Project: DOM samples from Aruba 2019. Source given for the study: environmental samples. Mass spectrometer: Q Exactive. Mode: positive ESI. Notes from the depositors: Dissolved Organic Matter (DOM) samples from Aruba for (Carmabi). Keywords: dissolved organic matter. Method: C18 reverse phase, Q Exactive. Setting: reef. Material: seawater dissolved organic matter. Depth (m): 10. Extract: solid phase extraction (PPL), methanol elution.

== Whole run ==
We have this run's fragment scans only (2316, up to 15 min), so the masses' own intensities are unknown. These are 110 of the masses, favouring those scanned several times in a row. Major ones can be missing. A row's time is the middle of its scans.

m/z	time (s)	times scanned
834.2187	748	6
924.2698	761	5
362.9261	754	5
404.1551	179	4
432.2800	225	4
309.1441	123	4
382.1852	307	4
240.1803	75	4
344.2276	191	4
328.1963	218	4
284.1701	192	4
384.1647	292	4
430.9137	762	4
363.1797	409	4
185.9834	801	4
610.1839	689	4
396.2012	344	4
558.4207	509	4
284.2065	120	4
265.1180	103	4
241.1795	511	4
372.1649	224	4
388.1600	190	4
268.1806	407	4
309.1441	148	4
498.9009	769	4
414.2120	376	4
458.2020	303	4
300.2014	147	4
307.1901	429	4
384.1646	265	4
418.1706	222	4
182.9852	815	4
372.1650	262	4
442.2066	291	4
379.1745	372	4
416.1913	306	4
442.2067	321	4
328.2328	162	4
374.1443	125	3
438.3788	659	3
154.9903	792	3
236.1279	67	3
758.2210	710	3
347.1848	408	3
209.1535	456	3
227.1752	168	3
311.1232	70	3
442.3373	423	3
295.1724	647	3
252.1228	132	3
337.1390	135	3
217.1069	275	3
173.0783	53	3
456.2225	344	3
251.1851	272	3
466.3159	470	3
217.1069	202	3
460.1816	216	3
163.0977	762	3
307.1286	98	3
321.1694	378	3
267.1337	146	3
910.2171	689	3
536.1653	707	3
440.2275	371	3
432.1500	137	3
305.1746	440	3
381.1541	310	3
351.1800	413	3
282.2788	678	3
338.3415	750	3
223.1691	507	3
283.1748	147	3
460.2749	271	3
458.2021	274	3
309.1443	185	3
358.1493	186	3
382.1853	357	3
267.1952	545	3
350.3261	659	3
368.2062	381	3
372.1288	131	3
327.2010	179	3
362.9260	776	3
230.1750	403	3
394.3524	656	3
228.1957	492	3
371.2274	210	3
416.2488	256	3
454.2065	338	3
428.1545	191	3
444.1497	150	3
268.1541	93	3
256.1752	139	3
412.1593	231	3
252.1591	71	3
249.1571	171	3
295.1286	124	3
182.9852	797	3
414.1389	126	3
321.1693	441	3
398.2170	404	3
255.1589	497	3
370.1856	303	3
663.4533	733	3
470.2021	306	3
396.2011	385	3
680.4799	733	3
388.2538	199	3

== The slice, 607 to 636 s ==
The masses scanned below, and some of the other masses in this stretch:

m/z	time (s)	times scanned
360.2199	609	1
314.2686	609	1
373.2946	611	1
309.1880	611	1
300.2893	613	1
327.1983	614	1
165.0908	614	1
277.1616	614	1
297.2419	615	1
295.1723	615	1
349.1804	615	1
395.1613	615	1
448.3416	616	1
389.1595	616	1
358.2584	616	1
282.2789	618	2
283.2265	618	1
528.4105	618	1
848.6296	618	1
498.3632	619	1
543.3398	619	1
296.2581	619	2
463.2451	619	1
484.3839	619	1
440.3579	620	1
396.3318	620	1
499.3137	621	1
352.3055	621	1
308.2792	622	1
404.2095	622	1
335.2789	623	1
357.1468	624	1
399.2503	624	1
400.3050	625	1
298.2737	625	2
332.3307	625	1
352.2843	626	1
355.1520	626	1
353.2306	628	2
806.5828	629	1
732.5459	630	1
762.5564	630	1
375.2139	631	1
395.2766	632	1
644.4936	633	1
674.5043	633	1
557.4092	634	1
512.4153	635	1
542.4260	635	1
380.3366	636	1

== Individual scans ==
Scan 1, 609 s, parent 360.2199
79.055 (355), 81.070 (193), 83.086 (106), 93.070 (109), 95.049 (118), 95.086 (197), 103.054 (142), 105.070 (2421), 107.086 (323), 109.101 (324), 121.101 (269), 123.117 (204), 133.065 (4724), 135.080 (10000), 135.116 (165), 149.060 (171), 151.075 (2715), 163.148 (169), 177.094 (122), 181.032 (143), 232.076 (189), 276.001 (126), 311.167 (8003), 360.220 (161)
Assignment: Ion C18H34NO4S+, likely [M+NH4]+ of C18H30O4S; structure open. Confidence 0.84.
Fragment ions:
- 360.220 = C18H34NO4S+ precursor
- 311.167 = C17H27O3S+
- 151.075 = C9H11O2+
- 135.080 = C9H11O+
- 133.065 = C9H9O+
- 105.070 = C8H9+

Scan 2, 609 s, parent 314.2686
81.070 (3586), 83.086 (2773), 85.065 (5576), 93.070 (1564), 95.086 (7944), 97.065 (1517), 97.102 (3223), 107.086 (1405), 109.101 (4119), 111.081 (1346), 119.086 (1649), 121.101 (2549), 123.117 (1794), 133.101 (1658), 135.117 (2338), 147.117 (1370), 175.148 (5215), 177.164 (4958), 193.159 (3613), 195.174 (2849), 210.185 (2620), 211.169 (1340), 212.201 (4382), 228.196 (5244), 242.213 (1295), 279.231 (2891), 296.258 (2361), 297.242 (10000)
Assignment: Ion formula C18H36NO3+; adduct and structure open. Confidence 0.97.
Fragment ions:
- 297.242 = C18H33O3+ (loss of NH3)
- 296.258 = C18H34NO2+ (loss of H2O)
- 279.231 = C18H31O2+ (loss of H2O + NH3)
- 242.213 = C14H28NO2+ (loss of C4H8O)
- 228.196 = C13H26NO2+ (loss of C5H10O)
- 212.201 = C13H26NO+ (loss of C5H10O2)
- 211.169 = C13H23O2+ (loss of C5H13NO)
- 210.185 = C13H24NO+ (loss of C5H12O2)
- 195.174 = C13H23O+ (loss of C5H13NO2)
- 147.117 = C11H15+
- 135.117 = C10H15+
- 133.101 = C10H13+
- 123.117 = C9H15+ (loss of C9H21NO3)
- 121.101 = C9H13+
- 119.086 = C9H11+
- 111.081 = C7H11O+
- 109.101 = C8H13+
- 107.086 = C8H11+
- 97.102 = C7H13+
- 97.065 = C6H9O+
- 95.086 = C7H11+
- 93.070 = C7H9+
- 85.065 = C5H9O+
- 83.086 = C6H11+
- 81.070 = C6H9+

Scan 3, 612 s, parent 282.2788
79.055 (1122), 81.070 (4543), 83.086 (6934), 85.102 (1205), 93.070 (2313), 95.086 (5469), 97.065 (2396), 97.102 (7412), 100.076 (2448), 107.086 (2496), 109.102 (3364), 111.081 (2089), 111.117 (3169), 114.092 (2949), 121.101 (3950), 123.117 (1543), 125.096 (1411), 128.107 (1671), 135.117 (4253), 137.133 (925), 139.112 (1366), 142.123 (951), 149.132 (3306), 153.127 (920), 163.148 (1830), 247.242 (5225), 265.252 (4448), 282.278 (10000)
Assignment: Ion formula C18H36NO+; adduct and structure open. Confidence 1.00.
Fragment ions:
- 282.278 = C18H36NO+ precursor
- 265.252 = C18H33O+ (loss of NH3)
- 247.242 = C18H31+ (loss of H2O + NH3)
- 153.127 = C10H17O+ (loss of C8H19N)
- 149.132 = C11H17+
- 142.123 = C8H16NO+ (loss of C10H20)
- 139.112 = C9H15O+ (loss of C9H21N)
- 137.133 = C10H17+ (loss of C8H19NO)
- 135.117 = C10H15+
- 128.107 = C7H14NO+ (loss of C11H22)
- 125.096 = C8H13O+ (loss of C10H23N)
- 123.117 = C9H15+ (loss of C9H21NO)
- 121.101 = C9H13+
- 114.092 = C6H12NO+ (loss of C12H24)
- 111.117 = C8H15+ (loss of C10H21NO)
- 111.081 = C7H11O+ (loss of C11H25N)
- 109.102 = C8H13+ (loss of C10H23NO)
- 107.086 = C8H11+
- 100.076 = C5H10NO+ (loss of C13H26)
- 97.102 = C7H13+ (loss of C11H23NO)
- 97.065 = C6H9O+ (loss of C12H27N)
- 95.086 = C7H11+ (loss of C11H25NO)
- 93.070 = C7H9+
- 85.102 = C6H13+ (loss of C12H23NO)
- 83.086 = C6H11+ (loss of C12H25NO)
- 81.070 = C6H9+
- 79.055 = C6H7+

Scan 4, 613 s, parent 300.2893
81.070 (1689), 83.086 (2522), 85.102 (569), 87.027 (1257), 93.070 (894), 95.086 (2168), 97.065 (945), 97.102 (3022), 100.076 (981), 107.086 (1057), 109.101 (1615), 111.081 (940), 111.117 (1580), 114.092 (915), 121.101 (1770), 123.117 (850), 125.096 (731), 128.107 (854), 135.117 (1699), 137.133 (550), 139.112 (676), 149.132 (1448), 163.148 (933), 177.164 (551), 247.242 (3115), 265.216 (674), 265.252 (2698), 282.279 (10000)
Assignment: Ion formula C18H38NO2+; adduct and structure open. Confidence 1.00.
Fragment ions:
- 282.279 = C18H36NO+ (loss of H2O)
- 265.252 = C18H33O+ (loss of H2O + NH3)
- 247.242 = C18H31+ (loss of 2 H2O + NH3)
- 163.148 = C12H19+
- 149.132 = C11H17+
- 139.112 = C9H15O+
- 137.133 = C10H17+
- 135.117 = C10H15+
- 128.107 = C7H14NO+ (loss of C11H24O)
- 125.096 = C8H13O+
- 123.117 = C9H15+
- 121.101 = C9H13+
- 114.092 = C6H12NO+ (loss of C12H26O)
- 111.117 = C8H15+ (loss of C10H23NO2)
- 111.081 = C7H11O+
- 109.101 = C8H13+
- 107.086 = C8H11+
- 100.076 = C5H10NO+
- 97.102 = C7H13+
- 97.065 = C6H9O+
- 95.086 = C7H11+
- 93.070 = C7H9+
- 85.102 = C6H13+
- 83.086 = C6H11+
- 81.070 = C6H9+

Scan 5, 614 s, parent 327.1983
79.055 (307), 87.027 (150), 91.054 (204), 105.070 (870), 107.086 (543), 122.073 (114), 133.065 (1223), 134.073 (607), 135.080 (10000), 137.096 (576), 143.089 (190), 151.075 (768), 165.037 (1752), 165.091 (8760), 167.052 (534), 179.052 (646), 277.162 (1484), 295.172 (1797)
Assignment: Ion C18H31O3S+, likely [M+H]+ of C18H30O3S; structure open. Confidence 0.88.
Fragment ions:
- 295.172 = C17H27O2S+ (loss of CH4O)
- 277.162 = C17H25OS+
- 179.052 = C10H11OS+
- 167.052 = C9H11OS+ (loss of C9H20O2)
- 165.091 = C10H13O2+ (loss of C8H18OS)
- 165.037 = C9H9OS+
- 151.075 = C9H11O2+ (loss of C9H20OS)
- 137.096 = C9H13O+ (loss of C9H18O2S)
- 135.080 = C9H11O+ (loss of C9H20O2S)
- 133.065 = C9H9O+
- 107.086 = C8H11+
- 105.070 = C8H9+

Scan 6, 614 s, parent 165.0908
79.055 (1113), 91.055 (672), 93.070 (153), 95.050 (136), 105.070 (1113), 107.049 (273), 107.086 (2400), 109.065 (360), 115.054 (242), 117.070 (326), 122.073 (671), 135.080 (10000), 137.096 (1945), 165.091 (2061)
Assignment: Ion formula C10H13O2+; adduct and structure open. Confidence 1.00.
Fragment ions:
- 165.091 = C10H13O2+ precursor
- 137.096 = C9H13O+ (loss of CO)
- 135.080 = C9H11O+ (loss of CH2O)
- 107.086 = C8H11+ (loss of C2H2O2)
- 105.070 = C8H9+ (loss of C2H4O2)
- 91.055 = C7H7+ (loss of C3H6O2)
- 79.055 = C6H7+ (loss of C4H6O2)

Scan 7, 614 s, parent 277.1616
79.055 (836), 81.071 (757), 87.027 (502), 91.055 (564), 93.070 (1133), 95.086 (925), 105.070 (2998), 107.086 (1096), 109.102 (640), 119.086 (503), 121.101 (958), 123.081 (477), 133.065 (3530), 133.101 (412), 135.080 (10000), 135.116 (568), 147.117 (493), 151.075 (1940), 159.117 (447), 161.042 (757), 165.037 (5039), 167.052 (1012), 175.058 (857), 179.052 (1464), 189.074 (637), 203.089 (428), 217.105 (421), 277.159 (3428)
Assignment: Ion formula probably C17H25OS+. A better scan would help confirm this. Confidence 0.84.
Fragment ions:
- 277.159 = C17H25OS+ precursor
- 217.105 = C14H17S+ (loss of C3H8O)
- 203.089 = C13H15S+ (loss of C4H10O)
- 189.074 = C12H13S+ (loss of C5H12O)
- 179.052 = C10H11OS+ (loss of C7H14)
- 175.058 = C11H11S+ (loss of C6H14O)
- 167.052 = C9H11OS+ (loss of C8H14)
- 165.037 = C9H9OS+ (loss of C8H16)
- 161.042 = C10H9S+ (loss of C7H16O)
- 159.117 = C12H15+ (loss of C5H10OS)
- 147.117 = C11H15+ (loss of C6H10OS)
- 135.116 = C10H15+ (loss of C7H10OS)
- 135.080 = C9H11O+ (loss of C8H14S)
- 133.101 = C10H13+ (loss of C7H12OS)
- 133.065 = C9H9O+ (loss of C8H16S)
- 123.081 = C8H11O+ (loss of C9H14S)
- 121.101 = C9H13+ (loss of C8H12OS)
- 119.086 = C9H11+ (loss of C8H14OS)
- 109.102 = C8H13+ (loss of C9H12OS)
- 107.086 = C8H11+ (loss of C9H14OS)
- 105.070 = C8H9+ (loss of C9H16OS)
- 95.086 = C7H11+ (loss of C10H14OS)
- 93.070 = C7H9+ (loss of C10H16OS)
- 91.055 = C7H7+ (loss of C10H18OS)
- 87.027 = C4H7S+ (loss of C13H18O)
- 81.071 = C6H9+ (loss of C11H16OS)
- 79.055 = C6H7+ (loss of C11H18OS)

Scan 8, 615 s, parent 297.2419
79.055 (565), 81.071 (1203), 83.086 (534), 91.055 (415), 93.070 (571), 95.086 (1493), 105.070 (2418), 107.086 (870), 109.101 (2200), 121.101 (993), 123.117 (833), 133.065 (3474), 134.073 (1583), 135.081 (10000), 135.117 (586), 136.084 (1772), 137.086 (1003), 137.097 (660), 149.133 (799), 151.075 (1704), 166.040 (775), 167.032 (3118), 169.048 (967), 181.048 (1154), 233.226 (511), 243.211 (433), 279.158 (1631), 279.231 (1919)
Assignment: Ion formula C18H33O3+; adduct and structure open. Confidence 0.99.
Fragment ions:
- 243.211 = C18H27+ (loss of 3 H2O)
- 233.226 = C17H29+ (loss of CH2O2 + H2O)
- 151.075 = C9H11O2+
- 149.133 = C11H17+ (loss of C7H16O3)
- 137.097 = C9H13O+ (loss of C9H20O2)
- 135.117 = C10H15+ (loss of C8H18O3)
- 135.081 = C9H11O+
- 134.073 = C9H10O+•
- 133.065 = C9H9O+
- 123.117 = C9H15+ (loss of C9H18O3)
- 121.101 = C9H13+ (loss of C9H20O3)
- 109.101 = C8H13+ (loss of C10H20O3)
- 107.086 = C8H11+ (loss of C10H22O3)
- 105.070 = C8H9+
- 95.086 = C7H11+
- 93.070 = C7H9+
- 91.055 = C7H7+
- 83.086 = C6H11+
- 81.071 = C6H9+
- 79.055 = C6H7+

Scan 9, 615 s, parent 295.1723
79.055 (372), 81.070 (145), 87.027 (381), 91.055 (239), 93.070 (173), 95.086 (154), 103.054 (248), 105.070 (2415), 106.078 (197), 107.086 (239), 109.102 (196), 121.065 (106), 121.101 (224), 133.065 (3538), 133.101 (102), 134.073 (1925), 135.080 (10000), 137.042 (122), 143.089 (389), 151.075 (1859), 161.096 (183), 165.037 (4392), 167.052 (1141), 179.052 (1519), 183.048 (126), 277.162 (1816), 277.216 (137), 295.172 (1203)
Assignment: Ion formula probably C17H27O2S+. Confidence 0.79.
Fragment ions:
- 295.172 = C17H27O2S+ precursor
- 277.162 = C17H25OS+ (loss of H2O)
- 179.052 = C10H11OS+ (loss of C7H16O)
- 167.052 = C9H11OS+ (loss of C8H16O)
- 165.037 = C9H9OS+ (loss of C8H18O)
- 151.075 = C9H11O2+ (loss of C8H16S)
- 135.080 = C9H11O+ (loss of C8H16OS)
- 134.073 = C9H10O+•
- 133.065 = C9H9O+ (loss of C8H18OS)
- 105.070 = C8H9+ (loss of C9H18O2S)

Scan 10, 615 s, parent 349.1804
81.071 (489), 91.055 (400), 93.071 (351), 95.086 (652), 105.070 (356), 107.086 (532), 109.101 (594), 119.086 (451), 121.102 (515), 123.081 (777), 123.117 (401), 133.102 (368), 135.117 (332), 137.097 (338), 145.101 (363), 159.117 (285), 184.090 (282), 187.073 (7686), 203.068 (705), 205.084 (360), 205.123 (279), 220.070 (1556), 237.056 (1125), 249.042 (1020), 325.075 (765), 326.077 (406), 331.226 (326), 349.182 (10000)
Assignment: Appears at about the same time as scan 5, and together they fit one molecule, C18H30O3S, as [M+H]+ there and [M+Na]+ here. So this ion is probably C18H30NaO3S+.
Fragment ions:
- 349.182 = C18H30NaO3S+ precursor
- 237.056 = C10H14NaO3S+ (loss of C8H16)
- 205.084 = C10H14NaO3+ (loss of C8H16S)
- 203.068 = C10H12NaO3+ (loss of C8H18S)
- 187.073 = C10H12NaO2+ (loss of C8H18OS)
- 145.101 = C11H13+
- 137.097 = C9H13O+
- 135.117 = C10H15+
- 133.102 = C10H13+
- 123.117 = C9H15+
- 123.081 = C8H11O+
- 121.102 = C9H13+
- 119.086 = C9H11+
- 109.101 = C8H13+
- 107.086 = C8H11+
- 105.070 = C8H9+
- 95.086 = C7H11+
- 93.071 = C7H9+
- 91.055 = C7H7+
- 81.071 = C6H9+

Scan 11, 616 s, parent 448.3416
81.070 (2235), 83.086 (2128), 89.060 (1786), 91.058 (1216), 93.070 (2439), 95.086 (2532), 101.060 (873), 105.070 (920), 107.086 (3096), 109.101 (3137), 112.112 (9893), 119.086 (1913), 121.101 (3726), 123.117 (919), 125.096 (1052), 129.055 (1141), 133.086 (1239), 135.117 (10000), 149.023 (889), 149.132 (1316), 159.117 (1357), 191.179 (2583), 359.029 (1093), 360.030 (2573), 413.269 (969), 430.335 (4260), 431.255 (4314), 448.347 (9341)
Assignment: Small ions: 159.117 C12H15+, 149.132 C11H17+, 135.117 C10H15+, 133.086 C6H13O3+, 129.055 C6H9O3+, 125.096 C8H13O+, 123.117 C9H15+, 121.101 C9H13+, 119.086 C9H11+, 112.112 C7H14N+, 109.101 C8H13+, 107.086 C8H11+, 105.070 C8H9+, 101.060 C5H9O2+, 95.086 C7H11+, 93.070 C7H9+, 89.060 C4H9O2+, 83.086 C6H11+, 81.070 C6H9+.

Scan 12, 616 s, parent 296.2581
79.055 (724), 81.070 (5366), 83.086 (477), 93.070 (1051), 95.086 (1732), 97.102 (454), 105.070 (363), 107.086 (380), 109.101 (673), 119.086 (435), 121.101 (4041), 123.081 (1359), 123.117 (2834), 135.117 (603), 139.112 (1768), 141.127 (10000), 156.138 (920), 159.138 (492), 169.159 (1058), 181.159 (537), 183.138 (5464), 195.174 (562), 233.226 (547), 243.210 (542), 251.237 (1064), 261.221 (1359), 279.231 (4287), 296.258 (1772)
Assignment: Ion formula C18H34NO2+; adduct and structure open. Confidence 1.00.
Fragment ions:
- 296.258 = C18H34NO2+ precursor
- 279.231 = C18H31O2+ (loss of NH3)
- 261.221 = C18H29O+ (loss of H2O + NH3)
- 251.237 = C17H31O+ (loss of CH3NO)
- 243.210 = C18H27+ (loss of 2 H2O + NH3)
- 233.226 = C17H29+ (loss of CH5NO2)
- 195.174 = C13H23O+ (loss of C5H11NO)
- 183.138 = C11H19O2+ (loss of C7H15N)
- 181.159 = C12H21O+ (loss of C6H13NO)
- 169.159 = C11H21O+ (loss of C7H13NO)
- 159.138 = C9H19O2+ (loss of C9H15N)
- 156.138 = C9H18NO+ (loss of C9H16O)
- 141.127 = C9H17O+ (loss of C9H17NO)
- 139.112 = C9H15O+ (loss of C9H19NO)
- 135.117 = C10H15+ (loss of C8H19NO2)
- 123.117 = C9H15+ (loss of C9H19NO2)
- 123.081 = C8H11O+ (loss of C10H23NO)
- 121.101 = C9H13+ (loss of C9H21NO2)
- 119.086 = C9H11+
- 109.101 = C8H13+ (loss of C10H21NO2)
- 97.102 = C7H13+ (loss of C11H21NO2)
- 95.086 = C7H11+
- 93.070 = C7H9+
- 83.086 = C6H11+
- 81.070 = C6H9+
- 79.055 = C6H7+

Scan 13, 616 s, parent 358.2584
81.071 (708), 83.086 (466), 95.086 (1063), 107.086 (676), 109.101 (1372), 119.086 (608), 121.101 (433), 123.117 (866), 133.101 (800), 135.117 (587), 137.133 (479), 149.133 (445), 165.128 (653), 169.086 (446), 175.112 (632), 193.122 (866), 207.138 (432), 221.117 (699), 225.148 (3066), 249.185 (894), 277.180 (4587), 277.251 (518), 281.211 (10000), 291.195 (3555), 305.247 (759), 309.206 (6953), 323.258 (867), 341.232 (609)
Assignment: Ion formula C19H36NO5+; adduct and structure open. Confidence 1.00.
Fragment ions:
- 341.232 = C19H33O5+ (loss of NH3)
- 309.206 = C18H29O4+
- 291.195 = C18H27O3+
- 281.211 = C17H29O3+ (loss of C2H7NO2)
- 277.180 = C17H25O3+
- 249.185 = C16H25O2+
- 225.148 = C13H21O3+ (loss of C6H15NO2)
- 193.122 = C12H17O2+
- 175.112 = C12H15O+
- 169.086 = C9H13O3+ (loss of C10H23NO2)
- 165.128 = C11H17O+ (loss of C8H19NO4)
- 149.133 = C11H17+
- 137.133 = C10H17+
- 135.117 = C10H15+
- 133.101 = C10H13+
- 123.117 = C9H15+
- 121.101 = C9H13+
- 119.086 = C9H11+
- 109.101 = C8H13+
- 107.086 = C8H11+
- 95.086 = C7H11+
- 83.086 = C6H11+
- 81.071 = C6H9+

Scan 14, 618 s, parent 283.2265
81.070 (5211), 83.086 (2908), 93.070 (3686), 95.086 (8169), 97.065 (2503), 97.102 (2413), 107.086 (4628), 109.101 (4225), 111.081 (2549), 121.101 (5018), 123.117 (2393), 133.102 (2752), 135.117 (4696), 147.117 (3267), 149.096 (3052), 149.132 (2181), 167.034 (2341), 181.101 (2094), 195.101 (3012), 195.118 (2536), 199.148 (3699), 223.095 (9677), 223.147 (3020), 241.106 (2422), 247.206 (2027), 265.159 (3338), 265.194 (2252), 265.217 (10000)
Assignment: Ion formula C17H31O3+; adduct and structure open. Confidence 0.99.
Fragment ions:
- 265.217 = C17H29O2+ (loss of H2O)
- 247.206 = C17H27O+ (loss of 2 H2O)
- 199.148 = C15H19+
- 149.132 = C11H17+ (loss of C6H14O3)
- 149.096 = C10H13O+
- 147.117 = C11H15+
- 135.117 = C10H15+ (loss of C7H16O3)
- 133.102 = C10H13+
- 123.117 = C9H15+ (loss of C8H16O3)
- 121.101 = C9H13+ (loss of C8H18O3)
- 111.081 = C7H11O+ (loss of C10H20O2)
- 109.101 = C8H13+ (loss of C9H18O3)
- 107.086 = C8H11+ (loss of C9H20O3)
- 97.102 = C7H13+ (loss of C10H18O3)
- 97.065 = C6H9O+ (loss of C11H22O2)
- 95.086 = C7H11+ (loss of C10H20O3)
- 93.070 = C7H9+ (loss of C10H22O3)
- 83.086 = C6H11+
- 81.070 = C6H9+

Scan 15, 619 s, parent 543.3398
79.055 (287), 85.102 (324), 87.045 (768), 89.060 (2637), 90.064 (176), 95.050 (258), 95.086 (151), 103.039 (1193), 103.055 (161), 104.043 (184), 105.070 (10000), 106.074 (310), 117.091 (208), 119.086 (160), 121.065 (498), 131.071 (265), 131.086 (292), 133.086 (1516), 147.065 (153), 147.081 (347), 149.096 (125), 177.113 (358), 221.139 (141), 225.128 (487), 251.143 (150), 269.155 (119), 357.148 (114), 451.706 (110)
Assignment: Small ions: 133.086 C6H13O3+, 105.070 C8H9+, 103.039 C4H7O3+, 89.060 C4H9O2+, 87.045 C4H7O2+.

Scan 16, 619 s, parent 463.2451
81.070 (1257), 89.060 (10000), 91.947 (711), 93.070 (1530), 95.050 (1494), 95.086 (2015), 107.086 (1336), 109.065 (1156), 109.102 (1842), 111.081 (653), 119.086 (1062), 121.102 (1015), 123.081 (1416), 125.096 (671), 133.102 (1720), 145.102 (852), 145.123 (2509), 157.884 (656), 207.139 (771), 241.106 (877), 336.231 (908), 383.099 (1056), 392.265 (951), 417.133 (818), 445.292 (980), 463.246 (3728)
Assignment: Ion C24H40KO6+, likely [M+K]+ of C24H40O6; structure open. Confidence 0.85.
Fragment ions:
- 463.246 = C24H40KO6+ precursor
- 207.139 = C13H19O2+
- 145.123 = C8H17O2+
- 145.102 = C11H13+
- 133.102 = C10H13+
- 125.096 = C8H13O+
- 123.081 = C8H11O+
- 121.102 = C9H13+
- 119.086 = C9H11+
- 111.081 = C7H11O+
- 109.102 = C8H13+
- 109.065 = C7H9O+
- 107.086 = C8H11+
- 95.086 = C7H11+
- 95.050 = C6H7O+
- 93.070 = C7H9+
- 81.070 = C6H9+

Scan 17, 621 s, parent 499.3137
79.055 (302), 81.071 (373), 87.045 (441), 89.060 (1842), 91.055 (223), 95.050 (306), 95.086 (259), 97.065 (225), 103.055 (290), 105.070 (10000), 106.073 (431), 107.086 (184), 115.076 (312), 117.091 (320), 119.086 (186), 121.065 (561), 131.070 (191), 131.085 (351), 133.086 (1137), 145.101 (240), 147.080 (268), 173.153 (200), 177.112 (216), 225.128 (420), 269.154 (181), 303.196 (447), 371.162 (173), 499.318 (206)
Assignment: Small ions: 133.086 C6H13O3+, 121.065 C8H9O+, 105.070 C8H9+, 89.060 C4H9O2+. Candidate ion formulas, none certain: C22H48N2O8P+ 0.35.

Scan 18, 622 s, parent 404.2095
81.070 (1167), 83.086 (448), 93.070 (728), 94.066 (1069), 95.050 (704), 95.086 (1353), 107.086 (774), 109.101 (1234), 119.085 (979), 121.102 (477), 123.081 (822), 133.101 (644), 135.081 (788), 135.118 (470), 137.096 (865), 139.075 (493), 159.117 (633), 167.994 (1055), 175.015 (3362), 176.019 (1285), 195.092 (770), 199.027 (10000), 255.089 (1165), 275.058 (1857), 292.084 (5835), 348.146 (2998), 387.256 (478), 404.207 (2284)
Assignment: Mass differences fit C4H8 to 348.146. Small ions: 159.117 C12H15+, 137.096 C9H13O+, 135.081 C9H11O+, 123.081 C8H11O+, 119.085 C9H11+, 109.101 C8H13+, 107.086 C8H11+, 95.050 C6H7O+, 94.066 C6H8N+, 93.070 C7H9+.

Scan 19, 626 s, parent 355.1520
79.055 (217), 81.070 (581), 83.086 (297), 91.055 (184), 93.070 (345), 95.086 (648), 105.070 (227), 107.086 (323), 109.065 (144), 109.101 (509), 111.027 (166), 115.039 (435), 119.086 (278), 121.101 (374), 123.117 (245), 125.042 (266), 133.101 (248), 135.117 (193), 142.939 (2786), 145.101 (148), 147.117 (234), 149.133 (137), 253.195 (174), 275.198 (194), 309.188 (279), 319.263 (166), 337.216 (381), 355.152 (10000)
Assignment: Small ions: 147.117 C11H15+, 145.101 C11H13+, 135.117 C10H15+, 133.101 C10H13+, 123.117 C9H15+, 121.101 C9H13+, 119.086 C9H11+, 115.039 C5H7O3+, 109.101 C8H13+, 109.065 C7H9O+, 107.086 C8H11+, 105.070 C8H9+, 95.086 C7H11+, 93.070 C7H9+, 91.055 C7H7+.

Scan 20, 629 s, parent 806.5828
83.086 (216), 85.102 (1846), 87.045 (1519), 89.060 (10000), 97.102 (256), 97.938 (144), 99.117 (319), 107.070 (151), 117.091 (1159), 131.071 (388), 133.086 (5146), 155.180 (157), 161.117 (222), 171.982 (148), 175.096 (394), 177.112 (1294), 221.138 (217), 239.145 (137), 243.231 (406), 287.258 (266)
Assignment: Ion C39H84NO15+, likely [M+NH4]+ of C39H80O15; structure open. Confidence 0.72.
Fragment ions:
- 243.231 = C15H31O2+
- 177.112 = C8H17O4+
- 133.086 = C6H13O3+
- 117.091 = C6H13O2+
- 89.060 = C4H9O2+
- 87.045 = C4H7O2+
- 85.102 = C6H13+

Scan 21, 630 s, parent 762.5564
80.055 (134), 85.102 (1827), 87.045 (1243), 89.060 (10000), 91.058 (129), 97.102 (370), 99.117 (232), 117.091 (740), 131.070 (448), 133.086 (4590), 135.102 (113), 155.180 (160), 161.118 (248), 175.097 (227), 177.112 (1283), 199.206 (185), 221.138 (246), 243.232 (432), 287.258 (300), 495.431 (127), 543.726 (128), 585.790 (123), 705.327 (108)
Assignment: Ion formula probably C37H80NO14+. Confidence 0.60.
Candidates for C37H76O14 [M+NH4]+, with the chance of each:
- CCCCCCCCCCOCC(C)OCCOCCOCCOCCOCCOCCOCCOCCOCCOCCOCCOCCO (in silico), p=12%
- CCCCCCCCCCCOCCOCCOCCOCCOCCOCCOCCOCCOCCOCCOCCOCCOCCO, p=3%
- something else, p=85%
Fragment ions:
- 243.232 = C15H31O2+
- 177.112 = C8H17O4+
- 133.086 = C6H13O3+
- 131.070 = C6H11O3+
- 117.091 = C6H13O2+
- 89.060 = C4H9O2+
- 87.045 = C4H7O2+
- 85.102 = C6H13+

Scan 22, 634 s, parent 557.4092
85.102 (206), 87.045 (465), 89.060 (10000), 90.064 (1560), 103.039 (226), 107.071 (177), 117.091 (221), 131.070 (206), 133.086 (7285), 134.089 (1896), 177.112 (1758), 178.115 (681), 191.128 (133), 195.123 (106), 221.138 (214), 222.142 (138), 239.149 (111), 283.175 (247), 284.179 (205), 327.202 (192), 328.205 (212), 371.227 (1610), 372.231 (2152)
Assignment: Ion formula probably C27H58NO10+. What was isolated is the M+1 isotope of that ion. Confidence 0.68.

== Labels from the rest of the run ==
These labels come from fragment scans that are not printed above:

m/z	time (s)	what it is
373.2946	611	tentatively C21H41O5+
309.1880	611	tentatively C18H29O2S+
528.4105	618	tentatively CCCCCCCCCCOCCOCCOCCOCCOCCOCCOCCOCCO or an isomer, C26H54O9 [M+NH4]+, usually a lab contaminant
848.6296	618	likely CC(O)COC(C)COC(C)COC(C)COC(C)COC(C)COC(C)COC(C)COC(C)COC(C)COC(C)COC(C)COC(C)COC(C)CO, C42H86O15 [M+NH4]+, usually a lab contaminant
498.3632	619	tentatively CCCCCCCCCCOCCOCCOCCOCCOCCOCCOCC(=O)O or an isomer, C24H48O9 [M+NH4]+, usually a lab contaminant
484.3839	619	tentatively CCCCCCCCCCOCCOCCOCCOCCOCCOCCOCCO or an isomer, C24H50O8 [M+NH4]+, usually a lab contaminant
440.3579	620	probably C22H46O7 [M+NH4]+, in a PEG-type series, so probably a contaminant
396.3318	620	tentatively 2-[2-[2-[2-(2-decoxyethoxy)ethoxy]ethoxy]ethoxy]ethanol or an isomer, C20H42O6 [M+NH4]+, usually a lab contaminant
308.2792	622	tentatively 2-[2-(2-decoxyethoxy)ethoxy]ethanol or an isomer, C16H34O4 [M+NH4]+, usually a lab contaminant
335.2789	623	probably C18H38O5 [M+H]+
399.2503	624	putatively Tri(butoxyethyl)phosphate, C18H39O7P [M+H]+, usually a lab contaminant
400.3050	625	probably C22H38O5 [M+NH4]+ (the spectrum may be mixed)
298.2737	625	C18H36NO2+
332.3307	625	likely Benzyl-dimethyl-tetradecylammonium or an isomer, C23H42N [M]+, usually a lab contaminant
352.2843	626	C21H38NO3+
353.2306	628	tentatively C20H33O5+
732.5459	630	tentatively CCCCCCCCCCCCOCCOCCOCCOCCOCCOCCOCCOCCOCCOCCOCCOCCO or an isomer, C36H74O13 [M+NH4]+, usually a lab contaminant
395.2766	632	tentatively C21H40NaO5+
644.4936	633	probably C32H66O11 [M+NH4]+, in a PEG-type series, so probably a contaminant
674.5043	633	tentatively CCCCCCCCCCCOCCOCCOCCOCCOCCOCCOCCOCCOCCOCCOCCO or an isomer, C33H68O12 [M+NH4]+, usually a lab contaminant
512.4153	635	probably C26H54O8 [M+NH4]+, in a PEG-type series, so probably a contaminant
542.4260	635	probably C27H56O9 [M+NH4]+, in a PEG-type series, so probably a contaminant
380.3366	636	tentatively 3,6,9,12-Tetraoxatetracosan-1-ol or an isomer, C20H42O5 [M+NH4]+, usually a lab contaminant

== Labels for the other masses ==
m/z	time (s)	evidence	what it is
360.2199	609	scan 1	probably C18H30O4S [M+NH4]+
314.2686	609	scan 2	C18H36NO3+
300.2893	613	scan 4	C18H38NO2+
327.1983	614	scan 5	probably C18H30O3S [M+H]+
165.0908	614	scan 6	C10H13O2+
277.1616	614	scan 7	tentatively C17H25OS+
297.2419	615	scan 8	C18H33O3+
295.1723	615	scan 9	tentatively C17H27O2S+
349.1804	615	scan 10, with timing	probably [M+Na]+ of the molecule that gives 327.1983 (C18H30O3S)
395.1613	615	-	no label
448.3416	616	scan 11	no label
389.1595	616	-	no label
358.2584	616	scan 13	C19H36NO5+
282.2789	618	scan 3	C18H36NO+
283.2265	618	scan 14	C17H31O3+
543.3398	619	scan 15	no label
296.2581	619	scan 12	C18H34NO2+
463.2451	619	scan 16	probably C24H40O6 [M+K]+
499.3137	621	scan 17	no label
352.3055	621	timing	probably [M+NH4]+ of the molecule that gives 335.2789 (C18H38O5)
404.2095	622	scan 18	no label
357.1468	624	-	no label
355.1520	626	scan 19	no label
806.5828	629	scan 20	probably C39H80O15 [M+NH4]+, in a PEG-type series, so probably a contaminant
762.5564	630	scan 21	tentatively C37H80NO14+, in a PEG-type series, so probably a contaminant
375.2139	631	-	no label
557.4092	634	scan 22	perhaps an isotope peak of C27H58NO10+

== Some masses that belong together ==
- At 614 s, 2 masses probably come from one molecule, C18H30O3S: 327.1983 [M+H]+ and 349.1804 [M+Na]+.
- At 623 s, 2 masses probably come from one molecule, C18H38O5: 335.2789 [M+H]+ and 352.3055 [M+NH4]+.